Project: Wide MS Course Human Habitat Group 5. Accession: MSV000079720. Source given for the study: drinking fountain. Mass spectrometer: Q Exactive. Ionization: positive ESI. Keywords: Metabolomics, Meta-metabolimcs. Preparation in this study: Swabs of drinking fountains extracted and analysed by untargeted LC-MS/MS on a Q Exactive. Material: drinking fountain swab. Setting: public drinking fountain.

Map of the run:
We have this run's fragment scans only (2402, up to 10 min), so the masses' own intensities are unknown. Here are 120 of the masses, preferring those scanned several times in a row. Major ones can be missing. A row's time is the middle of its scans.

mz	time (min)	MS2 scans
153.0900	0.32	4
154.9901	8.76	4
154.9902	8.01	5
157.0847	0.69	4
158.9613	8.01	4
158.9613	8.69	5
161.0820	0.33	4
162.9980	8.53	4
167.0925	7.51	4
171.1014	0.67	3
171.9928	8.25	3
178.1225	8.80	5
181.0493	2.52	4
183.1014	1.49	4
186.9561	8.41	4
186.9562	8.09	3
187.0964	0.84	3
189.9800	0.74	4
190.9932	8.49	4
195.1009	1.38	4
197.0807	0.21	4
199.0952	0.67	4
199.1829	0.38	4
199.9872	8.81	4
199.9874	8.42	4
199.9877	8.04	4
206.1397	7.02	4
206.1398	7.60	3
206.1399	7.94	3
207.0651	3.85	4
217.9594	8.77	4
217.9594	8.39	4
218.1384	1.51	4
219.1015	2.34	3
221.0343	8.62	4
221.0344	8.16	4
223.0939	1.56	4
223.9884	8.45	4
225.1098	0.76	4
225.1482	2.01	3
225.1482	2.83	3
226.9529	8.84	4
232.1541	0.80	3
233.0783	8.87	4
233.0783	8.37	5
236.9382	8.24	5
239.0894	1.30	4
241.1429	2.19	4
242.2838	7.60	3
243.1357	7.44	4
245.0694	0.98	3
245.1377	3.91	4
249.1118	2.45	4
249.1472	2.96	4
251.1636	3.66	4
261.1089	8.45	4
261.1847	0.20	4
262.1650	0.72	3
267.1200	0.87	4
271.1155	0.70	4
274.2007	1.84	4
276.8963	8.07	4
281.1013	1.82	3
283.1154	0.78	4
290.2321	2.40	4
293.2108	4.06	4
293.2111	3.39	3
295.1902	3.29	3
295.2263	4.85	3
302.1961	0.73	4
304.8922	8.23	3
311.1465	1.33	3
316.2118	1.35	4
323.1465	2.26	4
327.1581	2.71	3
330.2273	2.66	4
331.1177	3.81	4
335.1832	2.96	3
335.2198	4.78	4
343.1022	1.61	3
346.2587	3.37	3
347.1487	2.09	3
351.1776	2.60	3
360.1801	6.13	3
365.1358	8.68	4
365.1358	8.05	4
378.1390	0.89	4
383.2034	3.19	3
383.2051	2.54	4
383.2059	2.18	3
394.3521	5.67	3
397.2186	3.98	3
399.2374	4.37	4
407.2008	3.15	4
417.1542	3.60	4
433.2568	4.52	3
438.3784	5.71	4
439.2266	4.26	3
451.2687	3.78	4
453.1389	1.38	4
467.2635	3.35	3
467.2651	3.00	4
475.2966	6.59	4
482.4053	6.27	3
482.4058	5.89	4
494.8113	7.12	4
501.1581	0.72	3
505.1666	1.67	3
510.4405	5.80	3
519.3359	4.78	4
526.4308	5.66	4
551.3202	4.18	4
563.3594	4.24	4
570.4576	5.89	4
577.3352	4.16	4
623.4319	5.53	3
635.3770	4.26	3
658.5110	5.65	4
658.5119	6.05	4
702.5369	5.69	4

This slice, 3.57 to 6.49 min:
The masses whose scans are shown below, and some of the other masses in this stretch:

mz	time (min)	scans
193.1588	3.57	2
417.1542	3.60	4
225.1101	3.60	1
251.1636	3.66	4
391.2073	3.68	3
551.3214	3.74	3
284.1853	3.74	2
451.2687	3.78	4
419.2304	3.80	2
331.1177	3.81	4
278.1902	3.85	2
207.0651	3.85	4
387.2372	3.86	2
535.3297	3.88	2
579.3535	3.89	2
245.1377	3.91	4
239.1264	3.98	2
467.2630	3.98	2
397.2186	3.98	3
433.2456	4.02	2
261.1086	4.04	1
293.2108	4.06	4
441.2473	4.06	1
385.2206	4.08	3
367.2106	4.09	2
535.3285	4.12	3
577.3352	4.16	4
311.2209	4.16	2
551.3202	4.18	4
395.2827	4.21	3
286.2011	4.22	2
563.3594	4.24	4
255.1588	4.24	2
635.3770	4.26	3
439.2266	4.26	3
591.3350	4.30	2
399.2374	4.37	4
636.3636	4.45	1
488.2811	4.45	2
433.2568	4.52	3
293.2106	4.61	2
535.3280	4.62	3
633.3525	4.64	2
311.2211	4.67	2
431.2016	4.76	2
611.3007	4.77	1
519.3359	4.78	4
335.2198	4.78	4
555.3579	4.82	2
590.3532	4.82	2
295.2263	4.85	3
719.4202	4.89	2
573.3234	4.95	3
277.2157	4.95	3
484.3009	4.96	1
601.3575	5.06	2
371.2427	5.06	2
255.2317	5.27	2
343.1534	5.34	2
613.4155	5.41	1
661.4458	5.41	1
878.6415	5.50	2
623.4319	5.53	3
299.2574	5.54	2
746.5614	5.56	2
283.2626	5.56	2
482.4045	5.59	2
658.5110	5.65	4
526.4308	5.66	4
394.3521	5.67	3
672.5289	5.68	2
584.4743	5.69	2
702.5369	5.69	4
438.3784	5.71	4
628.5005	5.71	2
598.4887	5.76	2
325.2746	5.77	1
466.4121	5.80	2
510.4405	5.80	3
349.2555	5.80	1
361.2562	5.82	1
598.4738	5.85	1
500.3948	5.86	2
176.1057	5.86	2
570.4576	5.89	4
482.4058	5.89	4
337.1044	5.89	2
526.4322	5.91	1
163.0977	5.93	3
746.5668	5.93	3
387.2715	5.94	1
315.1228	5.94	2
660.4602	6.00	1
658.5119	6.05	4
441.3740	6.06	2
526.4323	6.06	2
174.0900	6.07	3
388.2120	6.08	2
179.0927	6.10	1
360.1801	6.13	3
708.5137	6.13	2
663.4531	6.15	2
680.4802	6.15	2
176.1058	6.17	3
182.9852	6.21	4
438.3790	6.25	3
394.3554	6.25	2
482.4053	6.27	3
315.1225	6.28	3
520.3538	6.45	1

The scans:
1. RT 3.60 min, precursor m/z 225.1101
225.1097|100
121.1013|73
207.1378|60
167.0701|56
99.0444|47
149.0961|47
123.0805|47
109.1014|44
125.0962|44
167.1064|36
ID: C10H18NaO4+; most likely C10H18O4 as [M+Na]+. No structure assigned. Another ion of the same compound would help confirm this.
Assigned peaks:
  99.0444 C5H7O2+ (loss of C5H11NaO2)
  109.1014 C8H13+ (loss of C2H5NaO4)
  167.1064 C10H15O2+
  225.1097 precursor

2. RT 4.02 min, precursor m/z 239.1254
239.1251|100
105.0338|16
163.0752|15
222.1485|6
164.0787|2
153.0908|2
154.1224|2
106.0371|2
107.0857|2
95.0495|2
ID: The ion is C11H20NaO4+. Another ion of the same compound would help confirm this.

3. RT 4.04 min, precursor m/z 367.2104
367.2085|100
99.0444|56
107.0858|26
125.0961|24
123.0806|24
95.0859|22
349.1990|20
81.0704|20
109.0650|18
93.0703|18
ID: Mass differences fit H2O to 349.1990. Formula candidates: C20H31O6+, score 0.89. Under C20H31O6+: assigned ions: 109.0650 C7H9O+, 107.0858 C8H11+, 99.0444 C5H7O2+, 95.0859 C7H11+, 93.0703 C7H9+, 81.0704 C6H9+.

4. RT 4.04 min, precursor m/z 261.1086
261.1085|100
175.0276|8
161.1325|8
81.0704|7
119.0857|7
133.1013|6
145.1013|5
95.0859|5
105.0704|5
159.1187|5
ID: C13H18NaO4+; most likely C13H18O4 as [M+Na]+. No structure assigned.
Assigned peaks:
  81.0704 C6H9+ (loss of C7H9NaO4)
  95.0859 C7H11+ (loss of C6H7NaO4)
  105.0704 C8H9+ (loss of C5H9NaO4)
  119.0857 C9H11+ (loss of C4H7NaO4)
  145.1013 C11H13+ (loss of C2H5NaO4)
  261.1085 precursor

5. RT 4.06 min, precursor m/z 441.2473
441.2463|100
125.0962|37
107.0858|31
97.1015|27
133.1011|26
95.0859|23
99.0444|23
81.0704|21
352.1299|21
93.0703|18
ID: Formula candidates: C23H37O8+, score 0.70. Under C23H37O8+: fragment formulas: 107.0858 C8H11+, 99.0444 C5H7O2+, 97.1015 C7H13+, 95.0859 C7H11+, 93.0703 C7H9+, 81.0704 C6H9+.

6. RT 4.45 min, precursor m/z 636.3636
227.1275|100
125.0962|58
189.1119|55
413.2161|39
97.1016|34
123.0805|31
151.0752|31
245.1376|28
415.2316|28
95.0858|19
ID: By mass alone: 97.1016 C7H13+, 95.0858 C7H11+.

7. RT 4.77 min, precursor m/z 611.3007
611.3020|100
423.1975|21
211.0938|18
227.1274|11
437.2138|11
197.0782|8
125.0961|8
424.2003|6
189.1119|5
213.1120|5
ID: Ion formula probably C29H48NaO12+.
Assigned peaks:
  189.1119 C9H17O4+
  197.0782 C8H14NaO4+
  211.0938 C9H16NaO4+
  213.1120 C11H17O4+
  227.1274 C12H19O4+
  423.1975 C20H32NaO8+ (loss of C9H16O4)
  437.2138 C21H34NaO8+ (loss of C8H14O4)
  611.3020 precursor

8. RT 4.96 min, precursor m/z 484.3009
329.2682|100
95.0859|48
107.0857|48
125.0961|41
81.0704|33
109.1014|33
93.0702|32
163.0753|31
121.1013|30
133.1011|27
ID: By mass alone: 109.1014 C8H13+, 107.0857 C8H11+, 95.0859 C7H11+, 93.0702 C7H9+, 81.0704 C6H9+. Formula candidates: C24H42N3O7+, score 0.26.

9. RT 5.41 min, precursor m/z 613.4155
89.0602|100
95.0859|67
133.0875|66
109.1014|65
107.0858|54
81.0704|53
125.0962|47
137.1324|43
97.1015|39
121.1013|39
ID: By mass alone: 137.1324 C10H17+, 109.1014 C8H13+, 107.0858 C8H11+, 97.1015 C7H13+, 95.0859 C7H11+, 89.0602 C4H9O2+, 81.0704 C6H9+.

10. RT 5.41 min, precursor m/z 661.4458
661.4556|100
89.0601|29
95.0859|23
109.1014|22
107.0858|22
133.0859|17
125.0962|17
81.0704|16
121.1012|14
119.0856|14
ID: By mass alone: 119.0856 C9H11+, 109.1014 C8H13+, 107.0858 C8H11+, 95.0859 C7H11+, 89.0601 C4H9O2+, 81.0704 C6H9+. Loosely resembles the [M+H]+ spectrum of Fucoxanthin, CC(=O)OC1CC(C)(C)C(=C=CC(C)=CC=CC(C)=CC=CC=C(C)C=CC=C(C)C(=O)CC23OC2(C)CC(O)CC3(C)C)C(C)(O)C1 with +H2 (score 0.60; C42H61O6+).

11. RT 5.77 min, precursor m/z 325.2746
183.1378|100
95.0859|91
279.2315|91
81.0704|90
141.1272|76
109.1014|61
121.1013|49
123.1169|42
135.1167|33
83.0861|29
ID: C20H37O3+; most likely C20H36O3 as [M+H]+. No structure assigned.
Assigned peaks:
  81.0704 C6H9+
  83.0861 C6H11+
  95.0859 C7H11+
  109.1014 C8H13+
  123.1169 C9H15+
  135.1167 C10H15+ (loss of C10H22O3)
  141.1272 C9H17O+ (loss of C11H20O2)
  183.1378 C11H19O2+ (loss of C9H18O)
  279.2315 C18H31O2+ (loss of C2H6O)

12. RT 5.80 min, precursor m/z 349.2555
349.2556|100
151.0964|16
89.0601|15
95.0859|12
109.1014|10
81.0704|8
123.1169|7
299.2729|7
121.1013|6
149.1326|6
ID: By mass alone: 149.1326 C11H17+, 123.1169 C9H15+, 109.1014 C8H13+, 95.0859 C7H11+, 89.0601 C4H9O2+, 81.0704 C6H9+.

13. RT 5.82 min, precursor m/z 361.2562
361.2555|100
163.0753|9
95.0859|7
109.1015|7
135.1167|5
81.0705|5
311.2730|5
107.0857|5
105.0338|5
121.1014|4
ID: By mass alone: 135.1167 C10H15+, 109.1015 C8H13+, 107.0857 C8H11+, 95.0859 C7H11+, 81.0705 C6H9+.

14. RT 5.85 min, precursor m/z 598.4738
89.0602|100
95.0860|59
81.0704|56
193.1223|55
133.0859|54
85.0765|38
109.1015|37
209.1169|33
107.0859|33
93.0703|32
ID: By mass alone: 109.1015 C8H13+, 107.0859 C8H11+, 95.0860 C7H11+, 93.0703 C7H9+, 89.0602 C4H9O2+, 85.0765 C4H9N2+, 81.0704 C6H9+.

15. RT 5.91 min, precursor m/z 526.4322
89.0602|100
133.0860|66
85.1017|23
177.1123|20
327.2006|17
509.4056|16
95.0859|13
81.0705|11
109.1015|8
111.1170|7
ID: C27H60NO8+; most likely C27H56O8 as [M+NH4]+. No structure assigned. This scan alone may not settle the call.
Assigned peaks:
  81.0705 C6H9+
  85.1017 C6H13+
  95.0859 C7H11+
  109.1015 C8H13+
  111.1170 C8H15+
  327.2006 C14H31O8+ (loss of C13H29N)
  509.4056 C27H57O8+ (loss of NH3)

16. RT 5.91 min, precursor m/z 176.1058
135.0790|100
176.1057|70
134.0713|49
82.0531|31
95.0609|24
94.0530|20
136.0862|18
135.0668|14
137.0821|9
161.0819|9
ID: Ion formula probably C11H14NO+. The call may need more than this one scan.

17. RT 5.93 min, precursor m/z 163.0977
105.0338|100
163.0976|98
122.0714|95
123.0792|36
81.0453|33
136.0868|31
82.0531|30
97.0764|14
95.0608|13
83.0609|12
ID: The ion is C8H11N4+.
Assigned peaks:
  81.0453 C4H5N2+ (loss of C4H6N2)
  83.0609 C4H7N2+ (loss of C4H4N2)
  95.0608 C5H7N2+ (loss of C3H4N2)
  97.0764 C5H9N2+ (loss of C3H2N2)
  122.0714 C6H8N3+ (loss of C2H3N)
  136.0868 C7H10N3+ (loss of HCN)
  163.0976 precursor

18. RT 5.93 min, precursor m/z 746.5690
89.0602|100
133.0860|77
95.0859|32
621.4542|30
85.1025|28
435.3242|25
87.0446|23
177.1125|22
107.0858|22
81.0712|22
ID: Ion formula probably C41H81NO8P+.
Assigned peaks:
  87.0446 C4H7O2+
  95.0859 C7H11+
  107.0858 C8H11+
  435.3242 C23H48O5P+
Chance of each structure for C41H77O8P [M+NH4]+:
  CCCCCCCCC=CCCCCCCCC(=O)OCC(COP(=O)(O)OCC)OC(=O)CCCCCCCC=CCCCCCCCC: 0.15
  CCCCCCCC=CCCCCCCCC(=O)OCC(COP(=O)(O)OCC)OC(=O)CCCCCCCC=CCCCCCCCCC: 0.03
  CCCCCCCC=CCCCCCCCC(=O)OCC(COP(=O)(O)OC)OC(=O)CCCCCCCCCC=CCCCCCCCC: 0.03
  none of these: 0.79

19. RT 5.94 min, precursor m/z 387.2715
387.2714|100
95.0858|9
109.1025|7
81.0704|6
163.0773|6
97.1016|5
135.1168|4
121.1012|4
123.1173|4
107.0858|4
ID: By mass alone: 135.1168 C10H15+, 123.1173 C9H15+, 107.0858 C8H11+, 97.1016 C7H13+, 95.0858 C7H11+, 81.0704 C6H9+.

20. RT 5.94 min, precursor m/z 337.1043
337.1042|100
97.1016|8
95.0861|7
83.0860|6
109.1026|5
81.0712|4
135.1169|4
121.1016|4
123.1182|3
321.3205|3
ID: The ion is C18H18NaO5+. Another ion of the same compound would help confirm this.

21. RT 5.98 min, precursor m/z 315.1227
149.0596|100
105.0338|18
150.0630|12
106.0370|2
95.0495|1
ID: Tentatively Diethylene glycol dibenzoate, O=C(OCCOCCOC(=O)c1ccccc1)c1ccccc1 (C18H18O5, [M+H]+).
Assigned peaks:
  105.0338 C7H5O+
  149.0596 C9H9O2+ (loss of C9H10O3)
Chance of each structure for C18H18O5 [M+H]+:
  Diethylene glycol dibenzoate, O=C(OCCOCCOC(=O)c1ccccc1)c1ccccc1: 0.57
  none of these: 0.43

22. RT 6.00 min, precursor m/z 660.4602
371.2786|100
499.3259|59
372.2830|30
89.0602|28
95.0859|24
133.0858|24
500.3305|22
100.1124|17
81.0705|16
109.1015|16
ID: Ion formula probably C35H67NO8P+.
Assigned peaks:
  81.0705 C6H9+
  95.0859 C7H11+
  109.1015 C8H13+
  371.2786 C21H39O5+
Chance of each structure for C35H63O8P [M+NH4]+:
  CCCC=CCC=CCCCCCCCC(=O)OC(COC(=O)CCCCCCCC=CCCCCC)COP(=O)(O)OC: 0.07
  CCC=CCC=CCC=CCCCCCC(=O)OC(COC(=O)CCCCCCCCCCCCCC)COP(=O)(O)OC: 0.07
  none of these: 0.86

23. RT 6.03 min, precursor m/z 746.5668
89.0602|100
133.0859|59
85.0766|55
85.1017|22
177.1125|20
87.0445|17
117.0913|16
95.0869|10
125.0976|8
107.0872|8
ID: Ion formula probably C41H81NO8P+. This scan alone may not settle the call.
Assigned peaks:
  85.1017 C6H13+
  87.0445 C4H7O2+
  117.0913 C6H13O2+

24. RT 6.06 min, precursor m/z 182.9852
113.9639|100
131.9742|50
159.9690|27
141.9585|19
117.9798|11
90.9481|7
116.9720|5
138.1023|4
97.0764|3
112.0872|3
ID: Likely inorganic or metal-containing ion.

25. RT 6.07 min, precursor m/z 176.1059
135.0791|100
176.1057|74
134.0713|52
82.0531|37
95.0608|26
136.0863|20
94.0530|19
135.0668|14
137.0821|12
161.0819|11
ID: Ion formula probably C11H14NO+. The call may need more than this one scan.

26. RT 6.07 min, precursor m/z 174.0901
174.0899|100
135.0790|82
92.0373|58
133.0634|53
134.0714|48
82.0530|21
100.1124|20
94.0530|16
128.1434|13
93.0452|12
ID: No confident match or formula.

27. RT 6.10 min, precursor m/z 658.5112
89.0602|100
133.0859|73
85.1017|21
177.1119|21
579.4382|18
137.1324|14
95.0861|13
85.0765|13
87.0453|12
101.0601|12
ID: Ion formula probably C33H72NO11+.
Assigned peaks:
  85.1017 C6H13+
  89.0602 C4H9O2+
  95.0861 C7H11+
  101.0601 C5H9O2+
  137.1324 C10H17+
  177.1119 C8H17O4+
Chance of each structure for C33H68O11 [M+NH4]+:
  C13-Alcohol-10-ethoxylate, CCCCCCCCCCCCCOCCOCCOCCOCCOCCOCCOCCOCCOCCOCCO: 0.25
  CC(C)CCCCCCCCCCOCCOCCOCCOCCOCCOCCOCCOCCOCCOCCO: 0.03
  none of these: 0.72

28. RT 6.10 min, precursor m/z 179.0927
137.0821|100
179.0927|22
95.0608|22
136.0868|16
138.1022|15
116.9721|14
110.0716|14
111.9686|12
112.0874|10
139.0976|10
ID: C8H11N4O+; most likely C8H10N4O as [M+H]+. No structure assigned.
Assigned peaks:
  95.0608 C5H7N2+ (loss of C3H4N2O)
  110.0716 C5H8N3+ (loss of C3H3NO)
  112.0874 C5H10N3+ (loss of C3HNO)
  136.0868 C7H10N3+ (loss of HNCO)
  137.0821 C6H9N4+ (loss of C2H2O)
  179.0927 precursor

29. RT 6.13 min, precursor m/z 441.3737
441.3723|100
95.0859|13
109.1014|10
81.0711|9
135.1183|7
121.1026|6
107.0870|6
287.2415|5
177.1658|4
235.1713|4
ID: The ion is C30H49O2+. This scan alone may not settle the call.

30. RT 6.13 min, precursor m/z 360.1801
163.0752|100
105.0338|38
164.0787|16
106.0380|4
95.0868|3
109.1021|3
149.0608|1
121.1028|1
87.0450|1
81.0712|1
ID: [M+NH4]+ of C20H22O5; probably Di(propylene glycol) dibenzoate, CC(COCC(C)OC(=O)c1ccccc1)OC(=O)c1ccccc1 or a near isomer.
Assigned peaks:
  105.0338 C7H5O+
  163.0752 C10H11O2+ (loss of C10H15NO3)
Chance of each structure for C20H22O5 [M+NH4]+:
  Di(propylene glycol) dibenzoate, CC(COCC(C)OC(=O)c1ccccc1)OC(=O)c1ccccc1: 0.31
  2-(2-benzoyloxypropoxy)propyl benzoate, CC(COC(=O)c1ccccc1)OCC(C)OC(=O)c1ccccc1: 0.14
  2-(1-benzoyloxypropan-2-yloxy)propyl benzoate, CC(COC(=O)c1ccccc1)OC(C)COC(=O)c1ccccc1: 0.06
  3-(3-benzoyloxypropoxy)propyl benzoate, O=C(OCCCOCCCOC(=O)c1ccccc1)c1ccccc1: 0.04
  none of these: 0.45

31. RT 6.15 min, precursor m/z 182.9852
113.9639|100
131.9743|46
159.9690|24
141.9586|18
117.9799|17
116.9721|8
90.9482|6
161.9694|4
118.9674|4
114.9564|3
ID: Likely inorganic or metal-containing ion.

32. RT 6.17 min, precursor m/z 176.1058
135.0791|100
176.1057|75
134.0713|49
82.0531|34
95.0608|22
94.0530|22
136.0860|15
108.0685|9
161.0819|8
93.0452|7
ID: Ion formula probably C11H14NO+. The call may need more than this one scan.

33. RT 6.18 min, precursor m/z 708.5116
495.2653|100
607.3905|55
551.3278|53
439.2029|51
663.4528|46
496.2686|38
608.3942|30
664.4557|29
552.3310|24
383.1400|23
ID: Mass differences fit C2H7N to 663.4528.

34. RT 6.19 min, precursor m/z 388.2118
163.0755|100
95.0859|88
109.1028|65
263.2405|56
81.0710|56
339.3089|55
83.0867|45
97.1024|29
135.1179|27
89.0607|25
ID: The ion is C22H30NO5+. This scan alone may not settle the call.

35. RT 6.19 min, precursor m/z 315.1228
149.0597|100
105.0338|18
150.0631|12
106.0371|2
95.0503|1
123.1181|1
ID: Tentatively Diethylene glycol dibenzoate, O=C(OCCOCCOC(=O)c1ccccc1)c1ccccc1 (C18H18O5, [M+H]+).
Assigned peaks:
  105.0338 C7H5O+
  149.0597 C9H9O2+ (loss of C9H10O3)
Chance of each structure for C18H18O5 [M+H]+:
  Diethylene glycol dibenzoate, O=C(OCCOCCOC(=O)c1ccccc1)c1ccccc1: 0.57
  none of these: 0.43

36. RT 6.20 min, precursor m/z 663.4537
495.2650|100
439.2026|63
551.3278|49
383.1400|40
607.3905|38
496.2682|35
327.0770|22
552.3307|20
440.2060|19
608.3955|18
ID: Neutral formula C42H63O4P ([M+H]+); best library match Tris(2,4-di-tert-butylphenyl)phosphate, SMILES CC(C)(C)c1ccc(OP(=O)(Oc2ccc(C(C)(C)C)cc2C(C)(C)C)Oc2ccc(C(C)(C)C)cc2C(C)(C)C)c(C(C)(C)C)c1.
Assigned peaks:
  327.0770 C18H16O4P+
  383.1400 C22H24O4P+
  439.2026 C26H32O4P+
  495.2650 C30H40O4P+ (loss of C12H24)
  551.3278 C34H48O4P+ (loss of C8H16)
  607.3905 C38H56O4P+ (loss of C4H8)

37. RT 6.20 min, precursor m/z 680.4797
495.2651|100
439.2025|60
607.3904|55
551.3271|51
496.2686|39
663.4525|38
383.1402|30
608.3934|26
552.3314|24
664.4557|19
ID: Appears at about the same time as scan 36, and together they fit one molecule, C42H63O4P, as [M+H]+ there and [M+NH4]+ here. [M+NH4]+ of C42H63O4P, probably Tris(2,4-di-tert-butylphenyl)phosphate, CC(C)(C)c1ccc(OP(=O)(Oc2ccc(C(C)(C)C)cc2C(C)(C)C)Oc2ccc(C(C)(C)C)cc2C(C)(C)C)c(C(C)(C)C)c1.
Assigned peaks:
  383.1402 C22H24O4P+
  439.2025 C26H32O4P+
  495.2651 C30H40O4P+ (loss of C12H27N)
  551.3271 C34H48O4P+ (loss of C8H19N)
  607.3904 C38H56O4P+ (loss of C4H11N)
  663.4525 C42H64O4P+ (loss of NH3)
Chance of each structure for C42H63O4P [M+NH4]+:
  Tris(2,4-di-tert-butylphenyl)phosphate, CC(C)(C)c1ccc(OP(=O)(Oc2ccc(C(C)(C)C)cc2C(C)(C)C)Oc2ccc(C(C)(C)C)cc2C(C)(C)C)c(C(C)(C)C)c1: 0.84
  none of these: 0.16

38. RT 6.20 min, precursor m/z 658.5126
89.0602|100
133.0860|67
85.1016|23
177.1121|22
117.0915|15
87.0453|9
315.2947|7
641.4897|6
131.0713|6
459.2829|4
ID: Tentatively C13-Alcohol-10-ethoxylate, CCCCCCCCCCCCCOCCOCCOCCOCCOCCOCCOCCOCCOCCOCCO or a related isomer (C33H68O11, [M+NH4]+).
Assigned peaks:
  85.1016 C6H13+
  89.0602 C4H9O2+
  117.0915 C6H13O2+
  131.0713 C6H11O3+
  177.1121 C8H17O4+
Chance of each structure for C33H68O11 [M+NH4]+:
  C13-Alcohol-10-ethoxylate, CCCCCCCCCCCCCOCCOCCOCCOCCOCCOCCOCCOCCOCCOCCO: 0.41
  CC(C)CCCCCCCCCCOCCOCCOCCOCCOCCOCCOCCOCCOCCOCCO: 0.05
  none of these: 0.54

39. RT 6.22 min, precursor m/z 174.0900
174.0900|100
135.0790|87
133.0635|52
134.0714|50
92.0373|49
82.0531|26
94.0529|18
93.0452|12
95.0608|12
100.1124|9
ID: Not annotated.

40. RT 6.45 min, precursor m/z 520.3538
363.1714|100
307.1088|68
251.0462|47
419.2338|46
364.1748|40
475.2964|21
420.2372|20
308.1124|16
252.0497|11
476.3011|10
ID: Tentatively bis(2,4-ditert-butylphenyl) ethyl phosphate, CCOP(=O)(Oc1ccc(C(C)(C)C)cc1C(C)(C)C)Oc1ccc(C(C)(C)C)cc1C(C)(C)C (C30H47O4P, [M+NH4]+).
Assigned peaks:
  251.0462 C12H12O4P+
  307.1088 C16H20O4P+
  363.1714 C20H28O4P+ (loss of C10H23N)
  419.2338 C24H36O4P+ (loss of C6H15N)
  475.2964 C28H44O4P+ (loss of C2H7N)
Chance of each structure for C30H47O4P [M+NH4]+:
  bis(2,4-ditert-butylphenyl) ethyl phosphate, CCOP(=O)(Oc1ccc(C(C)(C)C)cc1C(C)(C)C)Oc1ccc(C(C)(C)C)cc1C(C)(C)C: 0.67
  none of these: 0.33

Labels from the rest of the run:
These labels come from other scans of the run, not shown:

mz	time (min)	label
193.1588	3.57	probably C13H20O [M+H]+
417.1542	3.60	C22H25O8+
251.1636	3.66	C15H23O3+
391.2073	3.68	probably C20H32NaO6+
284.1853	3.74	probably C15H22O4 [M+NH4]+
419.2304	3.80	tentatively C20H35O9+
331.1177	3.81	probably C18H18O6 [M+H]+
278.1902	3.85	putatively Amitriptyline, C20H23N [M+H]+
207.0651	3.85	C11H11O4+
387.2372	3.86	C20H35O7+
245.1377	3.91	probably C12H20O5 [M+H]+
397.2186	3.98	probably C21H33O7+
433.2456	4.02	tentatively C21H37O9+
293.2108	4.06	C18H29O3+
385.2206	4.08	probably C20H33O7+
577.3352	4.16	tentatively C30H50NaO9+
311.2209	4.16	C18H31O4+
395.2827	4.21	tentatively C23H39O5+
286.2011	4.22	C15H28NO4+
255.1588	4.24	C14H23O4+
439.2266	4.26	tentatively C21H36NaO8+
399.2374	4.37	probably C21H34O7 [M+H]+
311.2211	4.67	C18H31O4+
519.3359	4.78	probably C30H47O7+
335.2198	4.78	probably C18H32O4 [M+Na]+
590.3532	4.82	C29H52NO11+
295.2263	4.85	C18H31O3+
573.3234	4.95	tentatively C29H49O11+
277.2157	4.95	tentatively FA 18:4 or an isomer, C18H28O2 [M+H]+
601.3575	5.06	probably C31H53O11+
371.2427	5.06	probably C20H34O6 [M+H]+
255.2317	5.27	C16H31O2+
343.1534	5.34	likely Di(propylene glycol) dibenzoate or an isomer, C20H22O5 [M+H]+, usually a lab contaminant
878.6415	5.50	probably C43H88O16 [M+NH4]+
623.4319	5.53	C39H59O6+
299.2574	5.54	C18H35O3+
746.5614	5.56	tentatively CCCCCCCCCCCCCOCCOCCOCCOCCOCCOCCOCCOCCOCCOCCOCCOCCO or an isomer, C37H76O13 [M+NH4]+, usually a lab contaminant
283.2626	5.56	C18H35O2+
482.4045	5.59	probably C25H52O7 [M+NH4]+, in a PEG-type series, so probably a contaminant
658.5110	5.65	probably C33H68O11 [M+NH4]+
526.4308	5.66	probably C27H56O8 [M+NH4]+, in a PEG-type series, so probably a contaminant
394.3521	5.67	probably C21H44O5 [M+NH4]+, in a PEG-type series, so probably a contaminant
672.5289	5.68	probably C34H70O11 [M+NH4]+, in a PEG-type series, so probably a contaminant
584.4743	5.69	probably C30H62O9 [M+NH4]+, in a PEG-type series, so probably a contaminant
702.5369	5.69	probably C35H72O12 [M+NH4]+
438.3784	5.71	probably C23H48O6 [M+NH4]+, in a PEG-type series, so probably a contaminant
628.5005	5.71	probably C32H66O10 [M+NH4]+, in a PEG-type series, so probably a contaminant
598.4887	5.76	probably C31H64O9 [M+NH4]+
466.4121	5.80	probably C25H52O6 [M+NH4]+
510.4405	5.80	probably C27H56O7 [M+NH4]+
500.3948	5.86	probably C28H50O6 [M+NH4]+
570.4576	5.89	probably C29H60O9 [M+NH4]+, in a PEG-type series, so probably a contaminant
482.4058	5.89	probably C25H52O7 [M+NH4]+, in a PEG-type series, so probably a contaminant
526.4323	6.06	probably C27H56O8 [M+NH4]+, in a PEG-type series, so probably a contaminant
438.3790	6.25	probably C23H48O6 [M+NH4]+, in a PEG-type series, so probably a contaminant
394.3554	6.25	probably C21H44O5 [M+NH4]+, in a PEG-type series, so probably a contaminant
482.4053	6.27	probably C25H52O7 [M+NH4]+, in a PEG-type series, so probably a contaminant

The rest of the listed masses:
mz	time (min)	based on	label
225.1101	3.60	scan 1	probably C10H18O4 [M+Na]+
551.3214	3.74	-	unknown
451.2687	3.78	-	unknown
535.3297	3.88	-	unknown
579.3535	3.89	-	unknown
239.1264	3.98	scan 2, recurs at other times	probably C11H20NaO4+ (perhaps background, or a peak's tail)
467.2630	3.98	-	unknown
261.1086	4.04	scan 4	probably C13H18O4 [M+Na]+
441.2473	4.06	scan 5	unknown
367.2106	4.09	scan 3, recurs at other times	unknown (perhaps background, or a peak's tail)
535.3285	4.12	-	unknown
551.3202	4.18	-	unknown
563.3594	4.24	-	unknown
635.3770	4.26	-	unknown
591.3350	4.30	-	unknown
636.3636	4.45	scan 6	unknown
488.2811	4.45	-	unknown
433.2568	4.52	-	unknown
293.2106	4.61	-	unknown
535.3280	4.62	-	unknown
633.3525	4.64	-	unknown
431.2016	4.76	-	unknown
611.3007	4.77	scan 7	tentatively C29H48NaO12+
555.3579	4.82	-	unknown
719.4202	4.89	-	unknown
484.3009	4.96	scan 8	unknown
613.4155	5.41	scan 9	unknown
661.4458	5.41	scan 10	unknown
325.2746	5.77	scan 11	probably C20H36O3 [M+H]+
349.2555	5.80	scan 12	unknown
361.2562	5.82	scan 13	unknown
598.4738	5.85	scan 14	unknown
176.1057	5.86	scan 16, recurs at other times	tentatively C11H14NO+ (perhaps background, or a peak's tail)
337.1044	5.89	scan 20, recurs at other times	probably C18H18NaO5+ (perhaps background, or a peak's tail)
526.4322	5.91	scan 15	probably C27H56O8 [M+NH4]+, in a PEG-type series, so probably a contaminant
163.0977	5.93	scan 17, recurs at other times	C8H11N4+ (perhaps background, or a peak's tail)
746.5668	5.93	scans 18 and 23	tentatively C41H81NO8P+
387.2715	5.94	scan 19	unknown
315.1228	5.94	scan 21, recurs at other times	tentatively Diethylene glycol dibenzoate, C18H18O5 [M+H]+, usually a lab contaminant (perhaps background, or a peak's tail)
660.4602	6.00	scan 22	tentatively C35H67NO8P+
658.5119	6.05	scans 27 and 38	tentatively C13-Alcohol-10-ethoxylate or an isomer, C33H68O11 [M+NH4]+, usually a lab contaminant
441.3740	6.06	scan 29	probably C30H49O2+
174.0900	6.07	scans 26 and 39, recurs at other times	unknown (perhaps background, or a peak's tail)
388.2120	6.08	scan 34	probably C22H30NO5+
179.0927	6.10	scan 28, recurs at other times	probably C8H10N4O [M+H]+ (perhaps background, or a peak's tail)
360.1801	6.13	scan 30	likely Di(propylene glycol) dibenzoate or an isomer, C20H22O5 [M+NH4]+, usually a lab contaminant
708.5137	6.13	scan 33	unknown
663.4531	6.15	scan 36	putatively Tris(2,4-di-tert-butylphenyl)phosphate, C42H63O4P [M+H]+, usually a lab contaminant
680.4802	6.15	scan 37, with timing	probably [M+NH4]+ of the molecule that gives 663.4531 (putatively Tris(2,4-di-tert-butylphenyl)phosphate), usually a lab contaminant
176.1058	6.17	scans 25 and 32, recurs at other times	tentatively C11H14NO+ (perhaps background, or a peak's tail)
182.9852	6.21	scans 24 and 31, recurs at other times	probably an inorganic or metal-containing ion (perhaps background, or a peak's tail)
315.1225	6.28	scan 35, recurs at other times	tentatively Diethylene glycol dibenzoate, C18H18O5 [M+H]+, usually a lab contaminant (perhaps background, or a peak's tail)
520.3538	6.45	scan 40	tentatively bis(2,4-ditert-butylphenyl) ethyl phosphate, C30H47O4P [M+NH4]+, usually a lab contaminant

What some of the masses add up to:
- At 6.15 min, 2 masses probably come from one molecule, putatively Tris(2,4-di-tert-butylphenyl)phosphate (C42H63O4P), usually a lab contaminant: 663.4531 [M+H]+ and 680.4802 [M+NH4]+.